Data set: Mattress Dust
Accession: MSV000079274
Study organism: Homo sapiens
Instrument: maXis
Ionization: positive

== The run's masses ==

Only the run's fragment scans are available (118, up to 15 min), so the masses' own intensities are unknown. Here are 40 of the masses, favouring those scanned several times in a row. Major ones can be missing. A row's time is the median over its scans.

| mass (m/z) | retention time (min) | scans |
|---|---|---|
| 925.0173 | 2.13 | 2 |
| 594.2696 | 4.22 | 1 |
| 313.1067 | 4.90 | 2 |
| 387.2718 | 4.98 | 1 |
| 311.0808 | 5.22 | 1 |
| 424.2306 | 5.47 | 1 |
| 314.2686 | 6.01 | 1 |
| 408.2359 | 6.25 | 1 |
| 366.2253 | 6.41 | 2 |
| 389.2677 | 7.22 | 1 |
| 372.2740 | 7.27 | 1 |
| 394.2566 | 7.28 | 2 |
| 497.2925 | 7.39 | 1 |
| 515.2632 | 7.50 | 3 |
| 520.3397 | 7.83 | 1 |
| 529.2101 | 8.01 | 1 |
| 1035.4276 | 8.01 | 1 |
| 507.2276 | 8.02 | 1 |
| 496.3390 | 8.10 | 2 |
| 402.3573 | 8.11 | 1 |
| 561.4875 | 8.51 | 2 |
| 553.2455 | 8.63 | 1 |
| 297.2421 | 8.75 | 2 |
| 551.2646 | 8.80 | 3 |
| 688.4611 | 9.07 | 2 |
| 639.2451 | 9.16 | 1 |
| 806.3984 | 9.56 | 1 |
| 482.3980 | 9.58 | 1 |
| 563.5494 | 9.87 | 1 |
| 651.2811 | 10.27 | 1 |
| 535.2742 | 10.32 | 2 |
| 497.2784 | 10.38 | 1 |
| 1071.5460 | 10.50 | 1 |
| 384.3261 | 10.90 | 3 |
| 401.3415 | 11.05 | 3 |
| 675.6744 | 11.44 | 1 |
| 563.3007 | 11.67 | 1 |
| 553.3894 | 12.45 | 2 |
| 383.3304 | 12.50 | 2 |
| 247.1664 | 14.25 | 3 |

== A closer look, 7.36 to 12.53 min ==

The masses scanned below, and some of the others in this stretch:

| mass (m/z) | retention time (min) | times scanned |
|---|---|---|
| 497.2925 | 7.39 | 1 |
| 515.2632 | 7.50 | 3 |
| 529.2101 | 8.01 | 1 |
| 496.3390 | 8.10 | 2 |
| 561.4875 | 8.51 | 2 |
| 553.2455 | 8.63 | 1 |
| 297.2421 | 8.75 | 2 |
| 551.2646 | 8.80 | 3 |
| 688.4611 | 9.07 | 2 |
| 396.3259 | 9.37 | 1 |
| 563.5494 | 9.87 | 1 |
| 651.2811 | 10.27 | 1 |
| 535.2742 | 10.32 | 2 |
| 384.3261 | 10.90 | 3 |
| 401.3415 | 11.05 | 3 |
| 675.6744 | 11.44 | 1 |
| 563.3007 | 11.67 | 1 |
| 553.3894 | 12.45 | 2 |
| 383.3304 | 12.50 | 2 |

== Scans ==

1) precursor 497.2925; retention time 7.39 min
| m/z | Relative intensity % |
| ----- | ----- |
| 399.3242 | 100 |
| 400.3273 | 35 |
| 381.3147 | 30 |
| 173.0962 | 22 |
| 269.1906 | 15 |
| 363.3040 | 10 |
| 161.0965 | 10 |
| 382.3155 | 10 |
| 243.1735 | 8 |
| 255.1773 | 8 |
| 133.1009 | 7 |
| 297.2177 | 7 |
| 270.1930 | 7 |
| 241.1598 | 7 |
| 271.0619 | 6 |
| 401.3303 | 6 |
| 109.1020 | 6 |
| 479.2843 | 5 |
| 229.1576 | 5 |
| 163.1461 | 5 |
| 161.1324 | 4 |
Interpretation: Likely formula C27H44O6S ([M+H]+, ion C27H45O6S+). Confidence 0.89.
Assigned peaks:
- 109.1020 C8H13+
- 133.1009 C10H13+
- 161.0965 C11H13O+
- 161.1324 C12H17+
- 163.1461 C12H19+
- 173.0962 C12H13O+
- 229.1576 C16H21O+
- 243.1735 C17H23O+
- 255.1773 C15H27OS+
- 297.2177 C21H29O+
- 363.3040 C24H43S+
- 381.3147 C24H45OS+
- 399.3242 C27H43O2+ (loss of H2O4S)
- 479.2843 C27H43O5S+ (loss of H2O)

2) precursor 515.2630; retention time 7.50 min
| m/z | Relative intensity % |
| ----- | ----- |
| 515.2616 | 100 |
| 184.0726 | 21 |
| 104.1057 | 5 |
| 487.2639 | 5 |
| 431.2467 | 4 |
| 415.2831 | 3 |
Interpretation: Neutral losses: CO to 487.2639. By mass alone: 104.1057 C5H14NO+. Possible markers: 104.1057 (choline). Formula: undetermined. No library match.

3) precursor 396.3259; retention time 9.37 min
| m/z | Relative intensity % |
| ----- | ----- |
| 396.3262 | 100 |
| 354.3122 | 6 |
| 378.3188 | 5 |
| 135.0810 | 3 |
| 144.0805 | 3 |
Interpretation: Likely formula C27H41NO ([M+H]+, ion C27H42NO+). Confidence 0.72.
Assigned peaks:
- 135.0810 C9H11O+
- 144.0805 C10H10N+
- 354.3122 C25H40N+ (loss of C2H2O)
- 378.3188 C27H40N+ (loss of H2O)
- 396.3262 C27H42NO+ precursor

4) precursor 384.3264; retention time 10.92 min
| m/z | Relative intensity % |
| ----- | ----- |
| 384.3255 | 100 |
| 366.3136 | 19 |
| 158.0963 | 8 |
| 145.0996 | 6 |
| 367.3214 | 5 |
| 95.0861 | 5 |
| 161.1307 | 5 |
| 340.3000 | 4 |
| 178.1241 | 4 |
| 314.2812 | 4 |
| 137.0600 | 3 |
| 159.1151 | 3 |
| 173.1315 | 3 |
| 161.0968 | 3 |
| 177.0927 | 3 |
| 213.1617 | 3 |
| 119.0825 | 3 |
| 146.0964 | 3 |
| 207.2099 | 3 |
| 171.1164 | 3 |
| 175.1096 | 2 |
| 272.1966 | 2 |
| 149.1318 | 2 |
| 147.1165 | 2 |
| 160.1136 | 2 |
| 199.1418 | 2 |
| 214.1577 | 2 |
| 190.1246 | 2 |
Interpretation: Ion formula probably C26H42NO+. Confidence 0.87.
Assigned peaks:
- 95.0861 C7H11+
- 145.0996 C11H13+
- 146.0964 C10H12N+
- 147.1165 C11H15+
- 149.1318 C11H17+
- 158.0963 C11H12N+
- 159.1151 C12H15+
- 160.1136 C11H14N+
- 161.0968 C11H13O+
- 161.1307 C12H17+
- 171.1164 C13H15+
- 173.1315 C13H17+
- 175.1096 C12H15O+
- 178.1241 C11H16NO+
- 190.1246 C12H16NO+
- 207.2099 C15H27+
- 213.1617 C16H21+
- 214.1577 C15H20N+
- 314.2812 C22H36N+ (loss of C4H6O)
- 340.3000 C24H38N+ (loss of C2H4O)
- 366.3136 C26H40N+ (loss of H2O)
- 384.3255 C26H42NO+ precursor
Ranked candidates for C26H41NO [M+H]+:
- Veracintine, CC1=NC(C(C)C2CCC3C4CC=C5CC(O)CCC5(C)C4CCC23C)CC1, p=0.07
- CC1CC2C3CCC(=O)C3(C)CCC2C2(C)CCC(C=CC3CCNC3)CC12, p=0.05
- CC1=NC(C(C)C2CC3C4CC=C5CC(O)CCC5(C)C4CCC3(C)C2)CC1, p=0.04
- other, p=0.84

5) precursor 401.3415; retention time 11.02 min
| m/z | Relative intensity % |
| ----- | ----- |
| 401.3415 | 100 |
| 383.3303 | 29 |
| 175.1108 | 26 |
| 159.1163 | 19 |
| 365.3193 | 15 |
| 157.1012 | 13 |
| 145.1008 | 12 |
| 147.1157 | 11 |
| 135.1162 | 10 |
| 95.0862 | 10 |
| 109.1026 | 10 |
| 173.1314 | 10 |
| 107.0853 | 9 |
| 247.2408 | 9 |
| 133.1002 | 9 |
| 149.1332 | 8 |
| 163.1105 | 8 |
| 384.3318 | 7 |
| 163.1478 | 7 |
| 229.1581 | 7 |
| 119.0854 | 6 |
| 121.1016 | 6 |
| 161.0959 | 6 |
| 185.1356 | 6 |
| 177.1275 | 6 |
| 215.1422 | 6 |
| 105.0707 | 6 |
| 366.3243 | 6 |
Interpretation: Likely formula C27H44O2 ([M+H]+, ion C27H45O2+). Confidence 0.94.
Assigned peaks:
- 95.0862 C7H11+
- 105.0707 C8H9+
- 107.0853 C8H11+
- 109.1026 C8H13+
- 119.0854 C9H11+
- 121.1016 C9H13+
- 133.1002 C10H13+
- 135.1162 C10H15+
- 145.1008 C11H13+
- 147.1157 C11H15+
- 149.1332 C11H17+
- 157.1012 C12H13+
- 159.1163 C12H15+
- 161.0959 C11H13O+
- 163.1105 C11H15O+
- 163.1478 C12H19+
- 173.1314 C13H17+
- 175.1108 C12H15O+
- 177.1275 C12H17O+
- 215.1422 C15H19O+
- 229.1581 C16H21O+
- 247.2408 C18H31+
- 365.3193 C27H41+ (loss of 2 H2O)
- 383.3303 C27H43O+ (loss of H2O)
- 401.3415 C27H45O2+ precursor
Ranked candidates for C27H44O2 [M+H]+:
- 7-Oxocholesterol, CC(C)CCCC(C)C1CCC2C3C(=O)C=C4CC(O)CCC4(C)C3CCC12C, p=0.27
- CC(C)CCCC(C)C1CCC2C3C(=O)C=C4CCCC(O)C4(C)C3CCC12C, p=0.07
- C=C1CCC(O)CC1=CC=C1CC(O)CC2(C)C1CCC2C(C)CCCC(C)C, p=0.07
- CC(C)CCCC(C)C1CCC2C3C(C=O)=C4CC(O)CCC4(C)C3CCC12C, p=0.05
- CC(C)CCCC(C)C1CCC2C3CC(=O)C4=CC(O)CCC4(C)C3CCC12C (in silico), p=0.03
- other, p=0.51

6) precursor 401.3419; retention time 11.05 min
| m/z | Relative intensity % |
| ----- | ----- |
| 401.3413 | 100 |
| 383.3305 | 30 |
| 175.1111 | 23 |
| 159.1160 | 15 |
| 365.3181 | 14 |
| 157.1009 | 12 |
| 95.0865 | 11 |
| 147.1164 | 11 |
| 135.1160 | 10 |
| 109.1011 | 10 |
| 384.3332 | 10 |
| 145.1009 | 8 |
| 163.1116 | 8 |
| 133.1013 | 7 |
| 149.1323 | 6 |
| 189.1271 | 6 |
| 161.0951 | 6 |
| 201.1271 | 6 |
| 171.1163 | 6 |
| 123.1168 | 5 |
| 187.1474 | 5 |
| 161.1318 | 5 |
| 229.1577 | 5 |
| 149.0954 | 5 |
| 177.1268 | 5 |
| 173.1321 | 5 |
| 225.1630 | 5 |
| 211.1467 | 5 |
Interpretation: Likely formula C27H44O2 ([M+H]+, ion C27H45O2+). Confidence 0.94. Class: Steroids and steroid derivatives.
Assigned peaks:
- 95.0865 C7H11+
- 109.1011 C8H13+
- 123.1168 C9H15+
- 133.1013 C10H13+
- 135.1160 C10H15+
- 145.1009 C11H13+
- 147.1164 C11H15+
- 149.0954 C10H13O+
- 149.1323 C11H17+
- 157.1009 C12H13+
- 159.1160 C12H15+
- 161.0951 C11H13O+
- 161.1318 C12H17+
- 163.1116 C11H15O+
- 171.1163 C13H15+
- 173.1321 C13H17+
- 175.1111 C12H15O+
- 177.1268 C12H17O+
- 187.1474 C14H19+
- 189.1271 C13H17O+
- 201.1271 C14H17O+
- 211.1467 C16H19+
- 229.1577 C16H21O+
- 365.3181 C27H41+ (loss of 2 H2O)
- 383.3305 C27H43O+ (loss of H2O)
- 401.3413 C27H45O2+ precursor
Ranked candidates for C27H44O2 [M+H]+:
- 7-Oxocholesterol, CC(C)CCCC(C)C1CCC2C3C(=O)C=C4CC(O)CCC4(C)C3CCC12C, p=0.38
- CC(C)CCCC(C)C1CCC2C3C(=O)C=C4CCCC(O)C4(C)C3CCC12C, p=0.10
- CC(C)CCCC(C)C1CCC2C3CC=C4CC(O)CC(=O)C4(C)C3CCC12C, p=0.06
- alfacalcidol, C=C1C(=CC=C2CCCC3(C)C2CCC3C(C)CCCC(C)C)CC(O)CC1O, p=0.05
- CC(C)CCCC(C)C1CCC2C3=C(C(=O)CC21C)C1(C)CCC(O)CC1CC3, p=0.04
- other, p=0.37

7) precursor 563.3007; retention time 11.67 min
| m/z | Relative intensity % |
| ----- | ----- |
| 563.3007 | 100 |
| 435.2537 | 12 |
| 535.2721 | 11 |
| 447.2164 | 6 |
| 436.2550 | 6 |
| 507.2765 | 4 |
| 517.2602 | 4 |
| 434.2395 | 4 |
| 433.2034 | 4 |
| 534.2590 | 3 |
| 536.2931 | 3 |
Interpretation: Neutral losses: HCN to 536.2931, C2H4 to 535.2721, C2H6O to 517.2602. Formula: undetermined. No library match.

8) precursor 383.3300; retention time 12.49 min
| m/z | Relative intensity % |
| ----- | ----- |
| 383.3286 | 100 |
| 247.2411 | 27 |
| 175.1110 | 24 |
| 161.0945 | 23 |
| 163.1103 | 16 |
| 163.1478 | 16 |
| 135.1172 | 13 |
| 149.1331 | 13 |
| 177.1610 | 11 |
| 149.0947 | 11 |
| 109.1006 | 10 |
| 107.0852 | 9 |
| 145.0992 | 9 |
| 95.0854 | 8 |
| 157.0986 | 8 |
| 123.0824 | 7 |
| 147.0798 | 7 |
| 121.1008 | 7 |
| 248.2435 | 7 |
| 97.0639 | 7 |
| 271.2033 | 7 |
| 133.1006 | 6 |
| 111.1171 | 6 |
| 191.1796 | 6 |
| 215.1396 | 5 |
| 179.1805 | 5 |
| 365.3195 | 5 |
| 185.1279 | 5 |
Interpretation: Level 2: C27H42O | [M+H]+ | CC(C)CCCC(C)C1CCC2C3=CC=C4CC(=O)CCC4(C)C3CCC21C No standard was run, so an isomer is possible.
Assigned peaks:
- 95.0854 C7H11+
- 97.0639 C6H9O+
- 107.0852 C8H11+
- 109.1006 C8H13+
- 121.1008 C9H13+
- 133.1006 C10H13+
- 135.1172 C10H15+
- 145.0992 C11H13+
- 147.0798 C10H11O+
- 149.0947 C10H13O+
- 149.1331 C11H17+
- 161.0945 C11H13O+
- 163.1103 C11H15O+
- 163.1478 C12H19+
- 175.1110 C12H15O+
- 191.1796 C14H23+
- 247.2411 C18H31+
- 271.2033 C19H27O+
- 365.3195 C27H41+ (loss of H2O)
- 383.3286 C27H43O+ precursor

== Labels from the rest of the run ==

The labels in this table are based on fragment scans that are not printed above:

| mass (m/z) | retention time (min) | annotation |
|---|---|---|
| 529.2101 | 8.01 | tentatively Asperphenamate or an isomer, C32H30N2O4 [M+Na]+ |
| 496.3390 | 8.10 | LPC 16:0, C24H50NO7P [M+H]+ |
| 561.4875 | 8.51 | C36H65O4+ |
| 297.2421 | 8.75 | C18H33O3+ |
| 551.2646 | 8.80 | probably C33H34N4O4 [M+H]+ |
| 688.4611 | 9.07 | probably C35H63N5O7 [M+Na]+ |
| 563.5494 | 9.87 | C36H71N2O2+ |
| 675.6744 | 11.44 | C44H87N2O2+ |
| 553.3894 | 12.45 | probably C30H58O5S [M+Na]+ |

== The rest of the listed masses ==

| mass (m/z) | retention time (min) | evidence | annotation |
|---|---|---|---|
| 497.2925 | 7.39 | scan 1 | probably C27H44O6S [M+H]+ |
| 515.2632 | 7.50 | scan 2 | unassigned |
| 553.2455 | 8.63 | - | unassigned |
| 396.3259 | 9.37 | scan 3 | probably C27H41NO [M+H]+ |
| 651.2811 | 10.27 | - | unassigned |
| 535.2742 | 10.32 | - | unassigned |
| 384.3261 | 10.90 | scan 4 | tentatively C26H42NO+ |
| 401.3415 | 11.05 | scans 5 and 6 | probably C27H44O2 [M+H]+ |
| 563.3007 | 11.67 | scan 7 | unassigned |
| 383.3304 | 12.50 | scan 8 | putatively CC(C)CCCC(C)C1CCC2C3=CC=C4CC(=O)CCC4(C)C3CCC21C, C27H42O [M+H]+ |